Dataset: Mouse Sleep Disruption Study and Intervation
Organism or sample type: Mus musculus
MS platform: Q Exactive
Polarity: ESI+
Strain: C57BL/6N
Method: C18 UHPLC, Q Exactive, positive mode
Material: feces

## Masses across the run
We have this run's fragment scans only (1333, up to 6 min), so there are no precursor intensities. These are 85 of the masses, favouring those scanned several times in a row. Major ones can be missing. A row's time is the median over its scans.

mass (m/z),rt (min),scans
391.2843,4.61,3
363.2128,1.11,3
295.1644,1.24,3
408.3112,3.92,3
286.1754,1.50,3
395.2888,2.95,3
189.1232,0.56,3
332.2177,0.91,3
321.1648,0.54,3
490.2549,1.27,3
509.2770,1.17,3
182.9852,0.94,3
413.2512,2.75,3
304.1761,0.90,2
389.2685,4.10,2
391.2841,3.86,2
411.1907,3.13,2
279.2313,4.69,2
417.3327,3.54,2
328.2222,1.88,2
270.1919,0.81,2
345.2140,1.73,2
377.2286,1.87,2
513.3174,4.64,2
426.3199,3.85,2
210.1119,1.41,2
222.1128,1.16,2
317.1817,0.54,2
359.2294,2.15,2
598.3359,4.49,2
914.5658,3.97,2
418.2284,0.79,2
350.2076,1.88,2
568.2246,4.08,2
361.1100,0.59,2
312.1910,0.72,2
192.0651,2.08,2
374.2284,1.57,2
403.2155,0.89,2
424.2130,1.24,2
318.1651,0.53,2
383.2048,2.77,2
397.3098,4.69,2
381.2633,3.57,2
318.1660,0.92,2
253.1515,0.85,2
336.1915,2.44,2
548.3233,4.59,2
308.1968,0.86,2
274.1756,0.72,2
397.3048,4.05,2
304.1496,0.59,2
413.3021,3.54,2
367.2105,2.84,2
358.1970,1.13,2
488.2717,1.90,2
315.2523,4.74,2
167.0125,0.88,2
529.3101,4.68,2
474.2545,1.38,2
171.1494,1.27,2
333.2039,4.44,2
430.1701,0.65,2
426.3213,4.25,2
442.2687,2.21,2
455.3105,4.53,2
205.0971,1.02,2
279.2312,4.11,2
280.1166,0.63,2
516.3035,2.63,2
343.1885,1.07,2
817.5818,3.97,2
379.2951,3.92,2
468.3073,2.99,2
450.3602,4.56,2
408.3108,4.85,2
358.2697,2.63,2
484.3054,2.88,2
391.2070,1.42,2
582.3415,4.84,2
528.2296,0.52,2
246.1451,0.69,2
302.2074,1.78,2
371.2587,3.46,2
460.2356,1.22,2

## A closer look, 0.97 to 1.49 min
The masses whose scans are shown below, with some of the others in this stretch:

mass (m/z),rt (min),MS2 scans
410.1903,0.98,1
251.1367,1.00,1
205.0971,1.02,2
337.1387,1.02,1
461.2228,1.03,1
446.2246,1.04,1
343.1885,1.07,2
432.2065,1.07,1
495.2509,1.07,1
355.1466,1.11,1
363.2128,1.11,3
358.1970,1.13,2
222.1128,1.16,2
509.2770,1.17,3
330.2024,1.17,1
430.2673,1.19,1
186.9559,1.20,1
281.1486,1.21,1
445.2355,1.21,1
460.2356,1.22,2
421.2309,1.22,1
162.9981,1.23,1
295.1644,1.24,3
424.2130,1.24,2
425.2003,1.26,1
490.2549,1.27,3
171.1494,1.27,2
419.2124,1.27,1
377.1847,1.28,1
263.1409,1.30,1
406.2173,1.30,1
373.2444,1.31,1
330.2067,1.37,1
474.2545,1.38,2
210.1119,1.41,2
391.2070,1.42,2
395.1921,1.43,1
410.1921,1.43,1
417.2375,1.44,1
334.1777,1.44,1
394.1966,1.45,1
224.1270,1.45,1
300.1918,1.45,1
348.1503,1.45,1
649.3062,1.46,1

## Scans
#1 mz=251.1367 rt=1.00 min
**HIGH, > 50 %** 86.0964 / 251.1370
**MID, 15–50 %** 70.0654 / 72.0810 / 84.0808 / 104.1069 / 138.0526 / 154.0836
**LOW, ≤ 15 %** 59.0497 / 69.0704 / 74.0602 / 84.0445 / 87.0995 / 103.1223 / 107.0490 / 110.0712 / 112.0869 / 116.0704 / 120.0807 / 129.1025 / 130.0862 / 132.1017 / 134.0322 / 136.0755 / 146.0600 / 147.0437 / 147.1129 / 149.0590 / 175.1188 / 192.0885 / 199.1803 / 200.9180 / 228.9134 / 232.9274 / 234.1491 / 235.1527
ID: Likely formula C11H20N2O3 ([M+Na]+, ion C11H20N2NaO3+). Likely class: Carboxylic acids and derivatives. A better scan would help confirm this.
Assigned peaks: 251.1370 precursor; 154.0836 C6H13NNaO2+; 147.1129 C6H15N2O2+; 146.0600 C9H8NO+; 138.0526 C5H9NNaO2+; 136.0755 C8H10NO+; 132.1017 C6H14NO2+; 130.0862 C6H12NO2+; 129.1025 C6H13N2O+; 107.0490 C7H7O+; 104.1069 C5H14NO+; 86.0964 C5H12N+; 84.0808 C5H10N+; 84.0445 C4H6NO+; 74.0602 C3H8NO+; 72.0810 C4H10N+; 70.0654 C4H8N+; 59.0497 C3H7O+

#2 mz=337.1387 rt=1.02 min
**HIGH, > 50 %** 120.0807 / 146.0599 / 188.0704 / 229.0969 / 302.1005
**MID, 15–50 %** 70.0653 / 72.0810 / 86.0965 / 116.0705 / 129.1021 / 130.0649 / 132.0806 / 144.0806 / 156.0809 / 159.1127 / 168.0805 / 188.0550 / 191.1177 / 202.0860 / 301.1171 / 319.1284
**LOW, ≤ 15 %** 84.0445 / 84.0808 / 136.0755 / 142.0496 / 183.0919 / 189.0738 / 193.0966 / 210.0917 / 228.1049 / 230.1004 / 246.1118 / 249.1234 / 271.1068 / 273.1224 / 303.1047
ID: Likely formula C16H20N2O6 ([M+H]+, ion C16H21N2O6+). A better scan would help confirm this.
Assigned peaks: 319.1284 C16H19N2O5+; 301.1171 C16H17N2O4+; 273.1224 C15H17N2O3+; 271.1068 C15H15N2O3+; 249.1234 C13H17N2O3+; 246.1118 C14H16NO3+; 229.0969 C13H13N2O2+; 210.0917 C14H12NO+; 202.0860 C12H12NO2+; 193.0966 C10H13N2O2+; 191.1177 C11H15N2O+; 188.0704 C11H10NO2+; 188.0550 C7H10NO5+; 183.0919 C12H11N2+; 168.0805 C12H10N+; 159.1127 C7H15N2O2+; 156.0809 C11H10N+; 146.0599 C9H8NO+; 144.0806 C10H10N+; 142.0496 C6H8NO3+; 136.0755 C8H10NO+; 132.0806 C9H10N+; 130.0649 C9H8N+; 129.1021 C6H13N2O+; 116.0705 C5H10NO2+; 86.0965 C5H12N+; 84.0808 C5H10N+; 84.0445 C4H6NO+; 72.0810 C4H10N+; 70.0653 C4H8N+

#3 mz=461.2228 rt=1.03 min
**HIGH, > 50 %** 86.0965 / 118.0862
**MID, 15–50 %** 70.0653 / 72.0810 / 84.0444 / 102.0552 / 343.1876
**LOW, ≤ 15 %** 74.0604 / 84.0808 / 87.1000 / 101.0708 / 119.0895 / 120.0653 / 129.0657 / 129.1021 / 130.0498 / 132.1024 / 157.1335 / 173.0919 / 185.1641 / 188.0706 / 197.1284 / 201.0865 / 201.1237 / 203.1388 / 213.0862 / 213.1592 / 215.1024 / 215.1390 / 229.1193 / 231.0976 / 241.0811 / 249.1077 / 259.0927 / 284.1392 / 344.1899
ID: Likely formula C19H32N4O9 ([M+H]+, ion C19H33N4O9+). A better scan would help confirm this.
Assigned peaks: 343.1876 C16H27N2O6+; 284.1392 C16H18N3O2+; 259.0927 C10H15N2O6+; 249.1077 C9H17N2O6+; 241.0811 C10H13N2O5+; 231.0976 C9H15N2O5+; 229.1193 C10H17N2O4+; 215.1390 C10H19N2O3+; 213.1592 C11H21N2O2+; 213.0862 C9H13N2O4+; 203.1388 C9H19N2O3+; 201.1237 C9H17N2O3+; 201.0865 C8H13N2O4+; 197.1284 C10H17N2O2+; 188.0706 C11H10NO2+; 185.1641 C10H21N2O+; 173.0919 C7H13N2O3+; 157.1335 C8H17N2O+; 132.1024 C6H14NO2+; 130.0498 C5H8NO3+; 129.1021 C6H13N2O+; 129.0657 C5H9N2O2+; 118.0862 C5H12NO2+; 102.0552 C4H8NO2+; 101.0708 C4H9N2O+; 86.0965 C5H12N+; 84.0808 C5H10N+; 84.0444 C4H6NO+; 74.0604 C3H8NO+; 72.0810 C4H10N+; 70.0653 C4H8N+

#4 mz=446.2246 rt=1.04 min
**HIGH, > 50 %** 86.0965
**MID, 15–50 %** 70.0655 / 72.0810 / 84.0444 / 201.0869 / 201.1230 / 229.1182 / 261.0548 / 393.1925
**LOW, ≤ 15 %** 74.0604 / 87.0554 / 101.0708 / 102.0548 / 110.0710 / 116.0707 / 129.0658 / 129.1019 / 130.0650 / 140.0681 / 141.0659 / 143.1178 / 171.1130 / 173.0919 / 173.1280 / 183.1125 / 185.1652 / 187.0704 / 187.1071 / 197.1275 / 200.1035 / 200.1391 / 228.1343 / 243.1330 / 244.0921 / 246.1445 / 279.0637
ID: Best ion formula, uncertain: C18H32N5O8+. This ion alone may not settle the call.
Assigned peaks: 246.1445 C10H20N3O4+; 244.0921 C9H14N3O5+; 243.1330 C11H19N2O4+; 229.1182 C10H17N2O4+; 228.1343 C10H18N3O3+; 201.1230 C9H17N2O3+; 201.0869 C8H13N2O4+; 200.1391 C9H18N3O2+; 200.1035 C8H14N3O3+; 197.1275 C10H17N2O2+; 187.1071 C8H15N2O3+; 187.0704 C7H11N2O4+; 185.1652 C10H21N2O+; 183.1125 C9H15N2O2+; 173.1280 C8H17N2O2+; 173.0919 C7H13N2O3+; 171.1130 C8H15N2O2+; 143.1178 C7H15N2O+; 141.0659 C6H9N2O2+; 130.0650 C9H8N+; 129.1019 C6H13N2O+; 129.0658 C5H9N2O2+; 116.0707 C5H10NO2+; 110.0710 C5H8N3+; 102.0548 C4H8NO2+; 101.0708 C4H9N2O+; 87.0554 C3H7N2O+; 86.0965 C5H12N+; 84.0444 C4H6NO+; 74.0604 C3H8NO+; 72.0810 C4H10N+; 70.0655 C4H8N+

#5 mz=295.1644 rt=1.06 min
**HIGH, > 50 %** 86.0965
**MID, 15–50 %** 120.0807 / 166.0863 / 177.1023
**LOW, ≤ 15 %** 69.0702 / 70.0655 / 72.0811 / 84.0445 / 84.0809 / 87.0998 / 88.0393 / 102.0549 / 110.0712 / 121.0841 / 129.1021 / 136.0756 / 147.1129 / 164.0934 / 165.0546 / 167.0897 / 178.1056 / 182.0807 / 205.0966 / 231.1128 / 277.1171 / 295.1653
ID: Likely formula C15H22N2O4 ([M+H]+, ion C15H23N2O4+).
Structure candidates for C15H22N2O4 [M+H]+, most likely first: Ile-Tyr, CCC(C)C(N)C(=O)NC(Cc1ccc(O)cc1)C(=O)O: 0.27; H-Leu-Tyr-OH, CC(C)CC(N)C(=O)NC(Cc1ccc(O)cc1)C(=O)O: 0.11; something else: 0.62
Assigned peaks: 295.1653 precursor; 231.1128 C13H15N2O2+; 182.0807 C9H12NO3+; 177.1023 C10H13N2O+; 166.0863 C9H12NO2+; 136.0756 C8H10NO+; 129.1021 C6H13N2O+; 86.0965 C5H12N+; 84.0809 C5H10N+; 84.0445 C4H6NO+; 72.0811 C4H10N+; 70.0655 C4H8N+; 69.0702 C5H9+

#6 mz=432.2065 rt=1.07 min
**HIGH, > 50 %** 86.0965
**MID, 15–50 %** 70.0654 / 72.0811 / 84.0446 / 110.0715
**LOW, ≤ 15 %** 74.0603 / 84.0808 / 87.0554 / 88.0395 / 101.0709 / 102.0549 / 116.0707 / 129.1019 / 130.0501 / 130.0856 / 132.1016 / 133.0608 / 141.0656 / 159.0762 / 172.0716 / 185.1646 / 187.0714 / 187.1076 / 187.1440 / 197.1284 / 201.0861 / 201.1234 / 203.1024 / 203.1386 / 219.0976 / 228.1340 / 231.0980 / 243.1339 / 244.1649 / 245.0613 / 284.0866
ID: By mass alone: 159.0762 C6H11N2O3+, 141.0656 C6H9N2O2+, 102.0549 C4H8NO2+, 101.0709 C4H9N2O+, 88.0395 C3H6NO2+, 87.0554 C3H7N2O+, 86.0965 C5H12N+, 84.0808 C5H10N+, 84.0446 C4H6NO+, 74.0603 C3H8NO+, 72.0811 C4H10N+, 70.0654 C4H8N+. Possible markers: 86.0965 (leucine or isoleucine immonium), 84.0446 (glutamate or glutamine fragment), 70.0654 (proline immonium).

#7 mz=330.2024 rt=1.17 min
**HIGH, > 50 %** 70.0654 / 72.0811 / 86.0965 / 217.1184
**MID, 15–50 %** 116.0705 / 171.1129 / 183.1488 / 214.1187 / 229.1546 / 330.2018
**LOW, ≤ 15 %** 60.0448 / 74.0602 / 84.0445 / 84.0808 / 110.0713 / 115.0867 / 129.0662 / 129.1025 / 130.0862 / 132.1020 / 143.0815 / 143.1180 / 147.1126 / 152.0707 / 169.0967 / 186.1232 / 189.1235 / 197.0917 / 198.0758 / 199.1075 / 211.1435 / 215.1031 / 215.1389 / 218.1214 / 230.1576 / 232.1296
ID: Likely formula C15H27N3O5 ([M+H]+, ion C15H28N3O5+).
Assigned peaks: 330.2018 precursor; 232.1296 C9H18N3O4+; 229.1546 C11H21N2O3+; 217.1184 C9H17N2O4+; 215.1389 C10H19N2O3+; 215.1031 C9H15N2O4+; 214.1187 C9H16N3O3+; 211.1435 C11H19N2O2+; 199.1075 C9H15N2O3+; 198.0758 C9H12NO4+; 197.0917 C9H13N2O3+; 189.1235 C8H17N2O3+; 186.1232 C8H16N3O2+; 183.1488 C10H19N2O+; 171.1129 C8H15N2O2+; 152.0707 C8H10NO2+; 143.1180 C7H15N2O+; 143.0815 C6H11N2O2+; 132.1020 C6H14NO2+; 130.0862 C6H12NO2+; 129.1025 C6H13N2O+; 116.0705 C5H10NO2+; 115.0867 C5H11N2O+; 110.0713 C5H8N3+; 86.0965 C5H12N+; 84.0808 C5H10N+; 84.0445 C4H6NO+; 74.0602 C3H8NO+; 72.0811 C4H10N+; 70.0654 C4H8N+; 60.0448 C2H6NO+

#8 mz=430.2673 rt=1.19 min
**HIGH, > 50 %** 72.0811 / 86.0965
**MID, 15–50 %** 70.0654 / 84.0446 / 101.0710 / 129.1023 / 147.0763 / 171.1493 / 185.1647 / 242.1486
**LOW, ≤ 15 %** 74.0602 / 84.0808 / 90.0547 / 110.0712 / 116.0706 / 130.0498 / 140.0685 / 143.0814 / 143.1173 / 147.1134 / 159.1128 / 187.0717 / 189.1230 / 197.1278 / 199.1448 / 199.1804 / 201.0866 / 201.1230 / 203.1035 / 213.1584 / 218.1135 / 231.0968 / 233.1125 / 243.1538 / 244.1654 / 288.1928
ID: Likely formula C19H35N5O6 ([M+H]+, ion C19H36N5O6+).
Assigned peaks: 288.1928 C13H26N3O4+; 244.1654 C11H22N3O3+; 242.1486 C11H20N3O3+; 231.0968 C9H15N2O5+; 218.1135 C8H16N3O4+; 203.1035 C8H15N2O4+; 201.1230 C9H17N2O3+; 201.0866 C8H13N2O4+; 199.1804 C11H23N2O+; 199.1448 C10H19N2O2+; 197.1278 C10H17N2O2+; 189.1230 C8H17N2O3+; 187.0717 C7H11N2O4+; 185.1647 C10H21N2O+; 171.1493 C9H19N2O+; 159.1128 C7H15N2O2+; 147.0763 C5H11N2O3+; 143.1173 C7H15N2O+; 143.0814 C6H11N2O2+; 130.0498 C5H8NO3+; 129.1023 C6H13N2O+; 116.0706 C5H10NO2+; 110.0712 C5H8N3+; 101.0710 C4H9N2O+; 90.0547 C3H8NO2+; 86.0965 C5H12N+; 84.0808 C5H10N+; 84.0446 C4H6NO+; 74.0602 C3H8NO+; 72.0811 C4H10N+; 70.0654 C4H8N+

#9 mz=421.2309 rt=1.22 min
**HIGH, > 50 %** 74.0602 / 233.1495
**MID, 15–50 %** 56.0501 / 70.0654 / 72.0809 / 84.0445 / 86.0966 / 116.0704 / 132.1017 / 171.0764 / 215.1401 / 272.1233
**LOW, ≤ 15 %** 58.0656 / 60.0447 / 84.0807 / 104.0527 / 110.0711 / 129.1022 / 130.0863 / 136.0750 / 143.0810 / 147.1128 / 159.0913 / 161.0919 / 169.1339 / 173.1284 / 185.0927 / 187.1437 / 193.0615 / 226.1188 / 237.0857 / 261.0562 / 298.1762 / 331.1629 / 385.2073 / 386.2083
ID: Likely formula C17H32N4O8 ([M+H]+, ion C17H33N4O8+).
Assigned peaks: 385.2073 C17H29N4O6+; 298.1762 C14H24N3O4+; 272.1233 C11H18N3O5+; 233.1495 C10H21N2O4+; 226.1188 C10H16N3O3+; 215.1401 C10H19N2O3+; 193.0615 C9H9N2O3+; 187.1437 C9H19N2O2+; 185.0927 C8H13N2O3+; 173.1284 C8H17N2O2+; 171.0764 C7H11N2O3+; 169.1339 C9H17N2O+; 161.0919 C6H13N2O3+; 159.0913 C10H11N2+; 147.1128 C6H15N2O2+; 143.0810 C6H11N2O2+; 136.0750 C8H10NO+; 132.1017 C6H14NO2+; 130.0863 C6H12NO2+; 129.1022 C6H13N2O+; 116.0704 C5H10NO2+; 110.0711 C5H8N3+; 86.0966 C5H12N+; 84.0807 C5H10N+; 84.0445 C4H6NO+; 74.0602 C3H8NO+; 72.0809 C4H10N+; 70.0654 C4H8N+; 60.0447 C2H6NO+; 58.0656 C3H8N+; 56.0501 C3H6N+

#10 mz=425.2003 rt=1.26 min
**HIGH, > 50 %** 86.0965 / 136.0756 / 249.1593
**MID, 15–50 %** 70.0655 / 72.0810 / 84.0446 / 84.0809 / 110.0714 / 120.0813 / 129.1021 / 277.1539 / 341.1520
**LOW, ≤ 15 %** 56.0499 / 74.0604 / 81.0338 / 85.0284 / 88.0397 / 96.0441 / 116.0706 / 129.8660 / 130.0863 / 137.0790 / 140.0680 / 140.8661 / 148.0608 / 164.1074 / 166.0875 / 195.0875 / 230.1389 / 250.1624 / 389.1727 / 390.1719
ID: Likely formula C17H30N4O7 ([M+Na]+, ion C17H30N4NaO7+). Likely class: Polypeptides. This ion alone may not settle the call.
Assigned peaks: 277.1539 C15H21N2O3+; 249.1593 C14H21N2O2+; 230.1389 C11H20NO4+; 195.0875 C8H11N4O2+; 164.1074 C10H14NO+; 148.0608 C5H10NO4+; 140.0680 C5H11NNaO2+; 136.0756 C8H10NO+; 130.0863 C6H12NO2+; 129.1021 C6H13N2O+; 116.0706 C5H10NO2+; 110.0714 C5H8N3+; 88.0397 C3H6NO2+; 86.0965 C5H12N+; 85.0284 C4H5O2+; 84.0809 C5H10N+; 84.0446 C4H6NO+; 81.0338 C5H5O+; 74.0604 C3H8NO+; 72.0810 C4H10N+; 70.0655 C4H8N+

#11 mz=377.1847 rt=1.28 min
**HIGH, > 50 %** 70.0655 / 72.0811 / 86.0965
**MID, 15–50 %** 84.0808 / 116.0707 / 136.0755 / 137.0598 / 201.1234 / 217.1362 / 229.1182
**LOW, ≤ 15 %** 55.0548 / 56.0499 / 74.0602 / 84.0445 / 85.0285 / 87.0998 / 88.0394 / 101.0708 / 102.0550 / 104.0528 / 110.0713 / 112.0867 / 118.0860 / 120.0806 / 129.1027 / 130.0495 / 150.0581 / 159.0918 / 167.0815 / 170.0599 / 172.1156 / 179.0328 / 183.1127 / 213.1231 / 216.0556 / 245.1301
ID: Likely formula C15H28N4O5S ([M+H]+, ion C15H29N4O5S+).
Assigned peaks: 229.1182 C10H17N2O4+; 217.1362 C10H21N2OS+; 213.1231 C10H17N2O3+; 201.1234 C9H17N2O3+; 172.1156 C9H18NS+; 167.0815 C8H11N2O2+; 159.0918 C10H11N2+; 150.0581 C5H12NO2S+; 137.0598 C8H9O2+; 136.0755 C8H10NO+; 130.0495 C5H8NO3+; 129.1027 C6H13N2O+; 116.0707 C5H10NO2+; 110.0713 C5H8N3+; 104.0528 C4H10NS+; 102.0550 C4H8NO2+; 88.0394 C3H6NO2+; 86.0965 C5H12N+; 85.0285 C4H5O2+; 84.0808 C5H10N+; 84.0445 C4H6NO+; 74.0602 C3H8NO+; 72.0811 C4H10N+; 70.0655 C4H8N+; 56.0499 C3H6N+

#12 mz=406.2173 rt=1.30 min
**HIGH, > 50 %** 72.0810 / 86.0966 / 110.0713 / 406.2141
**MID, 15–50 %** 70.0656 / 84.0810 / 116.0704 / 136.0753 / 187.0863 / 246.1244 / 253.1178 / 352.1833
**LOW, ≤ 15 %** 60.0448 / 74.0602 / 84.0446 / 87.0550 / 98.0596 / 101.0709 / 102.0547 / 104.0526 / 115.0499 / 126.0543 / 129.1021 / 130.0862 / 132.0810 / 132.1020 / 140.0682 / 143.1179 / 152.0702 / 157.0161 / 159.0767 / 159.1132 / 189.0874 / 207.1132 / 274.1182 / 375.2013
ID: Ranked ion formulas (unconfirmed): C17H32N3O8+, score 0.08. By mass alone: 132.1020 C6H14NO2+, 132.0810 C9H10N+, 116.0704 C5H10NO2+, 115.0499 C4H7N2O2+, 102.0547 C4H8NO2+, 101.0709 C4H9N2O+, 87.0550 C3H7N2O+, 86.0966 C5H12N+, 84.0810 C5H10N+, 84.0446 C4H6NO+, 74.0602 C3H8NO+, 72.0810 C4H10N+, 70.0656 C4H8N+, 60.0448 C2H6NO+. Possible markers: 86.0966 (leucine or isoleucine immonium), 84.0810 (lysine or pipecolate immonium), 70.0656 (proline immonium).

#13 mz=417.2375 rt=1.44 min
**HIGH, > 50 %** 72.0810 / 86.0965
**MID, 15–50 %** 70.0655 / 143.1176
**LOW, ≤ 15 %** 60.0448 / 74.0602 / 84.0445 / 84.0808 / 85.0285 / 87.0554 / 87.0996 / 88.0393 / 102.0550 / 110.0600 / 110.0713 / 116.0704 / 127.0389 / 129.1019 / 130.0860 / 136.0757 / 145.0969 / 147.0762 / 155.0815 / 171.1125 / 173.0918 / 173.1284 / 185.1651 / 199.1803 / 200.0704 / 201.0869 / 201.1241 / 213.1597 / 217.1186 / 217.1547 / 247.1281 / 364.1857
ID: Ranked ion formulas (unconfirmed): C23H33N2O5+, score 0.41. By mass alone: 173.0918 C7H13N2O3+, 147.0762 C5H11N2O3+, 116.0704 C5H10NO2+, 102.0550 C4H8NO2+, 86.0965 C5H12N+, 85.0285 C4H5O2+, 84.0808 C5H10N+, 84.0445 C4H6NO+, 74.0602 C3H8NO+, 72.0810 C4H10N+, 70.0655 C4H8N+, 60.0448 C2H6NO+. Possible markers: 86.0965 (leucine or isoleucine immonium), 70.0655 (proline immonium).

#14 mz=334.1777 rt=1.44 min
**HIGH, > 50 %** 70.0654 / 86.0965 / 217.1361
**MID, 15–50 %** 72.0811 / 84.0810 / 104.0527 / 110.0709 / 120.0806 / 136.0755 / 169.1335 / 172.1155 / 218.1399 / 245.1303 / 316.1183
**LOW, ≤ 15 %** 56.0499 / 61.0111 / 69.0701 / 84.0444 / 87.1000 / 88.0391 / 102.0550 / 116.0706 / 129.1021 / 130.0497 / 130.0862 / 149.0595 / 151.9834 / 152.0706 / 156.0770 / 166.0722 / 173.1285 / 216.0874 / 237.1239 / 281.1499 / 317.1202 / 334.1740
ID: Likely formula C14H27N3O4S ([M+H]+, ion C14H28N3O4S+).
Assigned peaks: 237.1239 C12H17N2O3+; 217.1361 C10H21N2OS+; 173.1285 C8H17N2O2+; 172.1155 C9H18NS+; 169.1335 C9H17N2O+; 156.0770 C6H10N3O2+; 152.0706 C8H10NO2+; 149.0595 C9H9O2+; 136.0755 C8H10NO+; 130.0862 C6H12NO2+; 130.0497 C5H8NO3+; 129.1021 C6H13N2O+; 116.0706 C5H10NO2+; 110.0709 C5H8N3+; 104.0527 C4H10NS+; 102.0550 C4H8NO2+; 88.0391 C3H6NO2+; 86.0965 C5H12N+; 84.0810 C5H10N+; 84.0444 C4H6NO+; 72.0811 C4H10N+; 70.0654 C4H8N+; 69.0701 C5H9+; 61.0111 C2H5S+; 56.0499 C3H6N+

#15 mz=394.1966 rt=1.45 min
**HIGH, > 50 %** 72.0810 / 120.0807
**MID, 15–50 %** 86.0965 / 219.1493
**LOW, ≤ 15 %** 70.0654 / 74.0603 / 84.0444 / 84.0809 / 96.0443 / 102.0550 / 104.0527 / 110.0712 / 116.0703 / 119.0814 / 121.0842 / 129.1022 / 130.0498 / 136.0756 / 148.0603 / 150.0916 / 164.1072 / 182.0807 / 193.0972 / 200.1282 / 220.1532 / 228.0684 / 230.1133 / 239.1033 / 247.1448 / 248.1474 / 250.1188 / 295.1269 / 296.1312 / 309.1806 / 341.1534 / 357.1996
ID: [M+H]+ of C19H27N3O6; a weak lead is Val-Phe-Glu, CC(C)C(N)C(=O)NC(Cc1ccccc1)C(=O)NC(CCC(=O)O)C(=O)O or something close to it.
Assigned peaks: 309.1806 C16H25N2O4+; 250.1188 C12H16N3O3+; 247.1448 C14H19N2O2+; 219.1493 C13H19N2O+; 200.1282 C10H18NO3+; 164.1072 C10H14NO+; 150.0916 C9H12NO+; 148.0603 C5H10NO4+; 136.0756 C8H10NO+; 129.1022 C6H13N2O+; 110.0712 C5H8N3+; 102.0550 C4H8NO2+; 86.0965 C5H12N+; 84.0809 C5H10N+; 84.0444 C4H6NO+; 74.0603 C3H8NO+; 72.0810 C4H10N+; 70.0654 C4H8N+

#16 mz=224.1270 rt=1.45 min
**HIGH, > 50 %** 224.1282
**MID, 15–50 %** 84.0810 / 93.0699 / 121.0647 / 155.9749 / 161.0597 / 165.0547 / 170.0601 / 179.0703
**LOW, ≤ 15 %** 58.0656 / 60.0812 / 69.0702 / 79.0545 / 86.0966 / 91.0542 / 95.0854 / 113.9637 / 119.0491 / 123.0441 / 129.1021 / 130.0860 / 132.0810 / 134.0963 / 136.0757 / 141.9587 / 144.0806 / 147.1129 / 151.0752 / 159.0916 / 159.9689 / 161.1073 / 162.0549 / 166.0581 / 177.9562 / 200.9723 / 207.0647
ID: Best ion formula, uncertain: C12H18NO3+.
Assigned peaks: 224.1282 precursor; 179.0703 C10H11O3+; 165.0547 C9H9O3+; 162.0549 C9H8NO2+; 161.0597 C10H9O2+; 151.0752 C9H11O2+; 144.0806 C10H10N+; 136.0757 C8H10NO+; 134.0963 C9H12N+; 132.0810 C9H10N+; 130.0860 C6H12NO2+; 123.0441 C7H7O2+; 121.0647 C8H9O+; 119.0491 C8H7O+; 95.0854 C7H11+; 93.0699 C7H9+; 91.0542 C7H7+; 86.0966 C5H12N+; 84.0810 C5H10N+; 79.0545 C6H7+; 69.0702 C5H9+; 60.0812 C3H10N+; 58.0656 C3H8N+

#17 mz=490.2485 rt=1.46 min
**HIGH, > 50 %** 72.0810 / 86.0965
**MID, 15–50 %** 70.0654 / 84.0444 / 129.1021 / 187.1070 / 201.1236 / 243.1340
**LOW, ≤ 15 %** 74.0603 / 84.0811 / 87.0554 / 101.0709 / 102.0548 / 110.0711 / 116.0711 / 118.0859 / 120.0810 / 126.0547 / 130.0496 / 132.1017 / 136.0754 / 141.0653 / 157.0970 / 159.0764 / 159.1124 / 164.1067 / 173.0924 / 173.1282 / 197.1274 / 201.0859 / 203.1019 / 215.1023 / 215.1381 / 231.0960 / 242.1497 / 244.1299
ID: Best ion formula, uncertain: C20H36N5O9+.
Assigned peaks: 244.1299 C10H18N3O4+; 243.1340 C11H19N2O4+; 242.1497 C11H20N3O3+; 215.1381 C10H19N2O3+; 215.1023 C9H15N2O4+; 203.1019 C8H15N2O4+; 201.1236 C9H17N2O3+; 187.1070 C8H15N2O3+; 173.1282 C8H17N2O2+; 173.0924 C7H13N2O3+; 164.1067 C10H14NO+; 159.1124 C7H15N2O2+; 159.0764 C6H11N2O3+; 157.0970 C7H13N2O2+; 141.0653 C6H9N2O2+; 136.0754 C8H10NO+; 132.1017 C6H14NO2+; 130.0496 C5H8NO3+; 129.1021 C6H13N2O+; 126.0547 C6H8NO2+; 118.0859 C5H12NO2+; 116.0711 C5H10NO2+; 110.0711 C5H8N3+; 102.0548 C4H8NO2+; 101.0709 C4H9N2O+; 87.0554 C3H7N2O+; 86.0965 C5H12N+; 84.0811 C5H10N+; 84.0444 C4H6NO+; 74.0603 C3H8NO+; 72.0810 C4H10N+; 70.0654 C4H8N+

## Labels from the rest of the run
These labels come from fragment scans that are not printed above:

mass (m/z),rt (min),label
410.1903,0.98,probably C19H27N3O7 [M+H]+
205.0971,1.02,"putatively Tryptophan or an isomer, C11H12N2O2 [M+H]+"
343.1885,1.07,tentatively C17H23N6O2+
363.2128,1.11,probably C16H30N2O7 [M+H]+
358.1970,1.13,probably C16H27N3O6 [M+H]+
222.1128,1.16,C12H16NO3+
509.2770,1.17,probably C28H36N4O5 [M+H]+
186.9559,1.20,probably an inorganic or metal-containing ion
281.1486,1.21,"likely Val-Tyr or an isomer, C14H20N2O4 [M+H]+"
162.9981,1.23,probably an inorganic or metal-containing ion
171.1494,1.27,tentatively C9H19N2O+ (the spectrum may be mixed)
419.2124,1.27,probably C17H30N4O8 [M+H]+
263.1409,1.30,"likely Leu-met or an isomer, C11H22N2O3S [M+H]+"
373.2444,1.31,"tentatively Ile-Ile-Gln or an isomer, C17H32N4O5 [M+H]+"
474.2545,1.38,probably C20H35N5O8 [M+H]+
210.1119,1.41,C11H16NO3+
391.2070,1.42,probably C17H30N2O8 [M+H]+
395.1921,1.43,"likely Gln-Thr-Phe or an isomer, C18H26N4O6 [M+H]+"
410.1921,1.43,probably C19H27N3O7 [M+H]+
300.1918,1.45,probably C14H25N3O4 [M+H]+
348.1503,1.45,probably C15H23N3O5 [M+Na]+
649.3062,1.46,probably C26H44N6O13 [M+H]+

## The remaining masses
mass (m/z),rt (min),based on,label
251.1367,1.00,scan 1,probably C11H20N2O3 [M+Na]+
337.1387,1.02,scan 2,probably C16H20N2O6 [M+H]+
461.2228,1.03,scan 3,probably C19H32N4O9 [M+H]+
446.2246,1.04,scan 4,tentatively C18H32N5O8+
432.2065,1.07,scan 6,no label
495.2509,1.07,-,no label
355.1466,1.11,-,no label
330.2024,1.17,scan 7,probably C15H27N3O5 [M+H]+
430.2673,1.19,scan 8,probably C19H35N5O6 [M+H]+
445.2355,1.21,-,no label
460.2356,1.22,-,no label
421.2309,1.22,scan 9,probably C17H32N4O8 [M+H]+
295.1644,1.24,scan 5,probably C15H22N2O4 [M+H]+
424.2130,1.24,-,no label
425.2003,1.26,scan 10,probably C17H30N4O7 [M+Na]+
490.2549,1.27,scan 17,tentatively C20H36N5O9+
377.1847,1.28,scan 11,probably C15H28N4O5S [M+H]+
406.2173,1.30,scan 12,no label
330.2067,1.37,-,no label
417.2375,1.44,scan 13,no label
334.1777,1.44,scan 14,probably C14H27N3O4S [M+H]+
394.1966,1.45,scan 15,"tentatively Val-Phe-Glu or an isomer, C19H27N3O6 [M+H]+"
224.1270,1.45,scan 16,tentatively C12H18NO3+